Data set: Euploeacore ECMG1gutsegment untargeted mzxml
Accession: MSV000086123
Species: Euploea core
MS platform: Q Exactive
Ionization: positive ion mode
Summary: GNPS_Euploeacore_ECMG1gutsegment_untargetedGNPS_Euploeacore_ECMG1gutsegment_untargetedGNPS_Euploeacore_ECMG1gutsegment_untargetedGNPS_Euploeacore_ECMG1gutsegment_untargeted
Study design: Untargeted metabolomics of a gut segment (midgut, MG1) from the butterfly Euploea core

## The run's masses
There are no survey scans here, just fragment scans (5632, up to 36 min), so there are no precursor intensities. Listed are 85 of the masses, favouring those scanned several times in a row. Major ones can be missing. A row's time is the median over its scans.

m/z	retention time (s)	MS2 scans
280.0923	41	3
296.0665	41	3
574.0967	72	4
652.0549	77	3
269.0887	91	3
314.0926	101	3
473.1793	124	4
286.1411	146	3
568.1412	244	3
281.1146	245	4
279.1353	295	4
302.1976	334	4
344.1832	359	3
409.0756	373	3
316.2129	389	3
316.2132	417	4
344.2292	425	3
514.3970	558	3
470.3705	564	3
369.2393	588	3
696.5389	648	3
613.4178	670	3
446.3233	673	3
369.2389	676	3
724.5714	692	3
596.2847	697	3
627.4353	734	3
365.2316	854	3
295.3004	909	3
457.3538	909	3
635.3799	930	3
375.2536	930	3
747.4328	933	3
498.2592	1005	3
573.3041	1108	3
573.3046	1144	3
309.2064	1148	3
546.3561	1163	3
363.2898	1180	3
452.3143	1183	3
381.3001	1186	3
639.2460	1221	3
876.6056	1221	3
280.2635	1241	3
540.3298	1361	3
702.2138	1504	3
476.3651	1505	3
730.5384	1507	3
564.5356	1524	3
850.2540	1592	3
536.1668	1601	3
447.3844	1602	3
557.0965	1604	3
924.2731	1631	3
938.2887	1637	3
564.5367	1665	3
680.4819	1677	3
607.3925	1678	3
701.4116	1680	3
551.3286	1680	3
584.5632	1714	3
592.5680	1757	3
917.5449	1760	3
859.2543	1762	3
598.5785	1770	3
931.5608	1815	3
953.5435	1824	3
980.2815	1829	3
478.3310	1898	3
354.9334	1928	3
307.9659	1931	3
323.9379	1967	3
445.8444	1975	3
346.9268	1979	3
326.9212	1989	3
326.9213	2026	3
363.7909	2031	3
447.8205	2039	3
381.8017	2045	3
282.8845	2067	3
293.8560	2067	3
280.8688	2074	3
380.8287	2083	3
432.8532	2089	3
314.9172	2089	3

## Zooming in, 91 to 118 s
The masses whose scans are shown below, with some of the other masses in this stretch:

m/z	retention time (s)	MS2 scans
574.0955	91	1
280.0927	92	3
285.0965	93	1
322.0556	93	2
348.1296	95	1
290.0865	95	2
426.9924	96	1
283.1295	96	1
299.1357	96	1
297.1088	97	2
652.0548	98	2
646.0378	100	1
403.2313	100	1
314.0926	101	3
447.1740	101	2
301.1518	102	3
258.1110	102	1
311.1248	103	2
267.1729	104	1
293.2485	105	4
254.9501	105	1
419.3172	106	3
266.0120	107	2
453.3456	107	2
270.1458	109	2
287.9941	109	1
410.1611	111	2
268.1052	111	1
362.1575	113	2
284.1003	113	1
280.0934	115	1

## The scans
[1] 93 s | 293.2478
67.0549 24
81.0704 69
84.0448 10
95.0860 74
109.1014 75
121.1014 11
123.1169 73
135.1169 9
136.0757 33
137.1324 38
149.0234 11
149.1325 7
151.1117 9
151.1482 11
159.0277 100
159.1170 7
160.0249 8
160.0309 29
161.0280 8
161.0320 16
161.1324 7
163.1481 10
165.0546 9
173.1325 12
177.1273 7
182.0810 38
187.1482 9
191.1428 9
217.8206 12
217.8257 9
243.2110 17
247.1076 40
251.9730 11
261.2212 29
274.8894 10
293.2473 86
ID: Composition C19H33O2+; not identified further.
Assigned peaks: 67.0549 C5H7+; 81.0704 C6H9+; 95.0860 C7H11+; 109.1014 C8H13+; 121.1014 C9H13+; 123.1169 C9H15+; 135.1169 C10H15+; 137.1324 C10H17+; 149.1325 C11H17+; 151.1117 C10H15O+; 151.1482 C11H19+; 159.1170 C12H15+; 161.1324 C12H17+; 163.1481 C12H19+; 177.1273 C12H17O+; 191.1428 C13H19O+; 243.2110 C18H27+; 261.2212 C18H29O+ (loss of CH4O); 293.2473 precursor

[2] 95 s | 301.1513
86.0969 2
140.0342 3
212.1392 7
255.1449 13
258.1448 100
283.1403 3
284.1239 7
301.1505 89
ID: Likely formula C12H20N4O5 ([M+H]+, ion C12H21N4O5+).
Assigned peaks: 212.1392 C10H18N3O2+ (loss of C2H3NO3); 255.1449 C11H19N4O3+ (loss of CH2O2); 258.1448 C11H20N3O4+ (loss of HNCO); 284.1239 C12H18N3O5+ (loss of NH3); 301.1505 precursor

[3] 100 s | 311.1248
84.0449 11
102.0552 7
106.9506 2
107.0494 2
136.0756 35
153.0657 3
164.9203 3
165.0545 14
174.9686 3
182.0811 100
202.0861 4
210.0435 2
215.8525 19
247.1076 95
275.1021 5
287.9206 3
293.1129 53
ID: [M+H]+ of C14H18N2O6. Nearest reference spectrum alpha-Glutamyl-Tyrosine, NC(CCC(=O)O)C(O)=NC(Cc1ccc(O)cc1)C(=O)O; the fit is partial, so an isomer is as likely.
Assigned peaks: 84.0449 C4H6NO+; 102.0552 C4H8NO2+; 136.0756 C8H10NO+; 153.0657 C7H9N2O2+; 165.0545 C9H9O3+; 182.0811 C9H12NO3+; 202.0861 C12H12NO2+; 247.1076 C13H15N2O3+ (loss of CH2O2 + H2O); 293.1129 C14H17N2O5+ (loss of H2O)

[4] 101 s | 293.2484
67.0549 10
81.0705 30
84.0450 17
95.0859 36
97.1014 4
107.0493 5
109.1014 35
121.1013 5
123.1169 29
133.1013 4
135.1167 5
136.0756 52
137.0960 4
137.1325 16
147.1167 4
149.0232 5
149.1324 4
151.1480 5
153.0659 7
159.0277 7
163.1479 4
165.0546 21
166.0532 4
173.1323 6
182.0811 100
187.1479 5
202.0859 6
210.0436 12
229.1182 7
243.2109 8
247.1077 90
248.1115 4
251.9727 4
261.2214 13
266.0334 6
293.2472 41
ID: Composition C19H33O2+; not identified further. Some main peaks are unassigned, so the spectrum may be mixed.

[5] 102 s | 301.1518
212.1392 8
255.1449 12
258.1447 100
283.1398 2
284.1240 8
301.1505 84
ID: Likely formula C12H20N4O5 ([M+H]+, ion C12H21N4O5+).
Assigned peaks: 212.1392 C10H18N3O2+ (loss of C2H3NO3); 255.1449 C11H19N4O3+ (loss of CH2O2); 258.1447 C11H20N3O4+ (loss of HNCO); 284.1240 C12H18N3O5+ (loss of NH3); 301.1505 precursor

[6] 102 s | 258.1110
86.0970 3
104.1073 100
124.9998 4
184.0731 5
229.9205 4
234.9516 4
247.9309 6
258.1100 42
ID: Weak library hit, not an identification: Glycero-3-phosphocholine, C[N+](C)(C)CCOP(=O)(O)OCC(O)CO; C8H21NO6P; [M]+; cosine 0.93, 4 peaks. Formula candidates: C8H21NO6P+, score 0.32. Small ions: 104.1073 C5H14NO+. Possible markers: 104.1073 (choline).

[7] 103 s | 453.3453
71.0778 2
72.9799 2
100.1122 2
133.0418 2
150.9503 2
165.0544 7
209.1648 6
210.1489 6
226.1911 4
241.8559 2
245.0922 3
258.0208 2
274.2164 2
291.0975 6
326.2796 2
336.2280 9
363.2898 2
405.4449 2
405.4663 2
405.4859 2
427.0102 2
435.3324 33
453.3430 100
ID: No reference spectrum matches. Formula candidates: C24H45N4O4+, score 0.49. Small ions: 100.1122 C6H14N+.

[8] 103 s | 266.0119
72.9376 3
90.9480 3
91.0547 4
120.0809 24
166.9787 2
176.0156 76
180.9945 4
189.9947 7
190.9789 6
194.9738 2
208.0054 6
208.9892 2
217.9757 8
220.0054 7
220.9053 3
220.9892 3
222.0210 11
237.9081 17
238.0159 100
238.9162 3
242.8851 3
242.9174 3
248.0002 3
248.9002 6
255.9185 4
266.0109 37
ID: Reads as iron adduct ion (FeC10H12NO4+).

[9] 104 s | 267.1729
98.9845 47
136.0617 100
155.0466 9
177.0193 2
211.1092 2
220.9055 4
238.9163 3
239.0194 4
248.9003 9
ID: Likely formula C12H27O4P ([M+H]+, ion C12H28O4P+). Some main peaks are unassigned, so the spectrum may be mixed.

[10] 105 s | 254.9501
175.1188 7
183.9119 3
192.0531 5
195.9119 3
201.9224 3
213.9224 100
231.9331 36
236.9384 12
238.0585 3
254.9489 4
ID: Reads as inorganic or metal-containing ion.

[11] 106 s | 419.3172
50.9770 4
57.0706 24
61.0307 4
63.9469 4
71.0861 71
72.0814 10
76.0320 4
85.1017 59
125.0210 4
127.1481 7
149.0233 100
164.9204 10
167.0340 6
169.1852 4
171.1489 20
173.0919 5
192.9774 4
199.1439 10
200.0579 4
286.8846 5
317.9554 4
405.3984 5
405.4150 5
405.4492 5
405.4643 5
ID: Likely formula C26H42O4 ([M+H]+, ion C26H43O4+).
Assigned peaks: 57.0706 C4H9+; 71.0861 C5H11+; 85.1017 C6H13+; 127.1481 C9H19+; 149.0233 C8H5O3+; 167.0340 C8H7O4+

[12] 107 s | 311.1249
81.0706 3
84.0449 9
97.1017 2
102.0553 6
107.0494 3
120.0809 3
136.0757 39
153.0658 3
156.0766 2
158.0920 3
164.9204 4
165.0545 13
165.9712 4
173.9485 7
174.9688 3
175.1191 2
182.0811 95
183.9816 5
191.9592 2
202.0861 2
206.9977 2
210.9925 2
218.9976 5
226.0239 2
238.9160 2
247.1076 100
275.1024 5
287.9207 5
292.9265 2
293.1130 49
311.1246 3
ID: [M+H]+ of C14H18N2O6. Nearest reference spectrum alpha-Glutamyl-Tyrosine, NC(CCC(=O)O)C(O)=NC(Cc1ccc(O)cc1)C(=O)O; the fit is partial, so an isomer is as likely.
Assigned peaks: 84.0449 C4H6NO+; 102.0553 C4H8NO2+; 136.0757 C8H10NO+; 153.0658 C7H9N2O2+; 165.0545 C9H9O3+; 182.0811 C9H12NO3+; 202.0861 C12H12NO2+; 247.1076 C13H15N2O3+ (loss of CH2O2 + H2O); 293.1130 C14H17N2O5+ (loss of H2O); 311.1246 precursor

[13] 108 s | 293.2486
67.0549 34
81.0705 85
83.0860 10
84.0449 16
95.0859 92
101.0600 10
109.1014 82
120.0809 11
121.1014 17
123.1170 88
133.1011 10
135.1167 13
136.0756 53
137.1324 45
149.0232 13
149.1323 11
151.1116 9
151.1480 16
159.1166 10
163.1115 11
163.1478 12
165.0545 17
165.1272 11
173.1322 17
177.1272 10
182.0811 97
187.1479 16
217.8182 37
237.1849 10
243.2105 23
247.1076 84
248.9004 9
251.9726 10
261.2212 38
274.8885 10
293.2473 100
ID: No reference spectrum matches. Formula: undetermined. Small ions: 163.1478 C12H19+, 151.1480 C11H19+, 149.1323 C11H17+, 137.1324 C10H17+, 135.1167 C10H15+, 133.1011 C10H13+, 123.1170 C9H15+, 121.1014 C9H13+, 109.1014 C8H13+, 101.0600 C5H9O2+, 95.0859 C7H11+, 84.0449 C4H6NO+, 83.0860 C6H11+, 81.0705 C6H9+, 67.0549 C5H7+. Possible markers: 84.0449 (glutamate or glutamine fragment).

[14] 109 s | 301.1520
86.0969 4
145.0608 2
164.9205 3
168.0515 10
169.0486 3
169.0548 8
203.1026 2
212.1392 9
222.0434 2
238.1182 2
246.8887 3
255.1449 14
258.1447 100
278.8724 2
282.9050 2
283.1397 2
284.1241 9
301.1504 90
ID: Likely formula C12H20N4O5 ([M+H]+, ion C12H21N4O5+).
Assigned peaks: 212.1392 C10H18N3O2+ (loss of C2H3NO3); 255.1449 C11H19N4O3+ (loss of CH2O2); 258.1447 C11H20N3O4+ (loss of HNCO); 284.1241 C12H18N3O5+ (loss of NH3); 301.1504 precursor

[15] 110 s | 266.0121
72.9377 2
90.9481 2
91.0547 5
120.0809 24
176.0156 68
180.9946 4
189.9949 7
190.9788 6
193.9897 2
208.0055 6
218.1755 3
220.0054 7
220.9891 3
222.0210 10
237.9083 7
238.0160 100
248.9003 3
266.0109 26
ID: Reads as iron adduct ion (FeC10H12NO4+).

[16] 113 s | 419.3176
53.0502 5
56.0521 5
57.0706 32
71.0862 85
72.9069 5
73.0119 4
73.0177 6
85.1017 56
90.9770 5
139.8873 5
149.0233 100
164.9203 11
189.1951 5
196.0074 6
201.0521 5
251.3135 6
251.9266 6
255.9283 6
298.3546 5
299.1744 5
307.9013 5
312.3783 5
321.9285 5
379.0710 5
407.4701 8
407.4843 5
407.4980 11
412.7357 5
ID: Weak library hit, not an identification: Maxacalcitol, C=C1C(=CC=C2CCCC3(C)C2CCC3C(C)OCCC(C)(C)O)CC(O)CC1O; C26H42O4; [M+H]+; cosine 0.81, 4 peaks. Formula candidates: C26H43O4+, score 0.39. Small ions: 85.1017 C6H13+, 71.0862 C5H11+, 57.0706 C4H9+.

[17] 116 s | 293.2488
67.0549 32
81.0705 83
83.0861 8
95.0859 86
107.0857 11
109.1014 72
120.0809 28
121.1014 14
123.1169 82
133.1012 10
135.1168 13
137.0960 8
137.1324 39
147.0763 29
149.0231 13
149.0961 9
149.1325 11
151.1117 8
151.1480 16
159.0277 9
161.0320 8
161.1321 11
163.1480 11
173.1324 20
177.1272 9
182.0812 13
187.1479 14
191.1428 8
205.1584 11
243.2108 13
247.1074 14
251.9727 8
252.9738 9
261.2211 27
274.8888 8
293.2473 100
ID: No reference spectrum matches. Formula candidates: C19H33O2+, score 0.44. Small ions: 163.1480 C12H19+, 161.1321 C12H17+, 151.1480 C11H19+, 149.1325 C11H17+, 137.1324 C10H17+, 135.1168 C10H15+, 133.1012 C10H13+, 123.1169 C9H15+, 121.1014 C9H13+, 109.1014 C8H13+, 107.0857 C8H11+, 95.0859 C7H11+, 83.0861 C6H11+, 81.0705 C6H9+, 67.0549 C5H7+.

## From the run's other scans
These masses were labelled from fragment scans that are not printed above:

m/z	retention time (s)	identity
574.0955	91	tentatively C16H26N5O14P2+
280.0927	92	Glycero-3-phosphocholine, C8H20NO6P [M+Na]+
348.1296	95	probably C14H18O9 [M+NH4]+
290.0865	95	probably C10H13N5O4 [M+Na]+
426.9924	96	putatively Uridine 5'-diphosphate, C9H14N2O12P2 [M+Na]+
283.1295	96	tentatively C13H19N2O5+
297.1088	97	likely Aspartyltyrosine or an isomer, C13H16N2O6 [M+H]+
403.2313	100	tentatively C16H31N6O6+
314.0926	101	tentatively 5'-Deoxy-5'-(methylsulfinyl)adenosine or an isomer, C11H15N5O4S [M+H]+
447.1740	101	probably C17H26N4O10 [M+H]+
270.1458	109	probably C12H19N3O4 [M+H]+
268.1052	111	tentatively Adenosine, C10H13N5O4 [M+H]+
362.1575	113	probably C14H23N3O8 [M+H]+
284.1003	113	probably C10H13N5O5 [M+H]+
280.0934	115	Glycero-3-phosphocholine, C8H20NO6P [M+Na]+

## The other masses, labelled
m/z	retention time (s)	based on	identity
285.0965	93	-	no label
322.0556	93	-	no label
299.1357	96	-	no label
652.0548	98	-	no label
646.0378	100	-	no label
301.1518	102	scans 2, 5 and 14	probably C12H20N4O5 [M+H]+
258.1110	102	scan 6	no label
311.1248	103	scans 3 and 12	tentatively alpha-Glutamyl-Tyrosine or an isomer, C14H18N2O6 [M+H]+
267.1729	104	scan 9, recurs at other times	probably C12H27O4P [M+H]+ (the spectrum may be mixed) (perhaps background, or a peak's tail)
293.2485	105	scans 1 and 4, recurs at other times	C19H33O2+ (perhaps background, or a peak's tail)
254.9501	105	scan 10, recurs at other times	probably an inorganic or metal-containing ion (perhaps background, or a peak's tail)
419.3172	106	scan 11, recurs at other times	probably C26H42O4 [M+H]+ (perhaps background, or a peak's tail)
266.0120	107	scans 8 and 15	probably an iron adduct ion
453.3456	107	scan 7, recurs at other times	no label (perhaps background, or a peak's tail)
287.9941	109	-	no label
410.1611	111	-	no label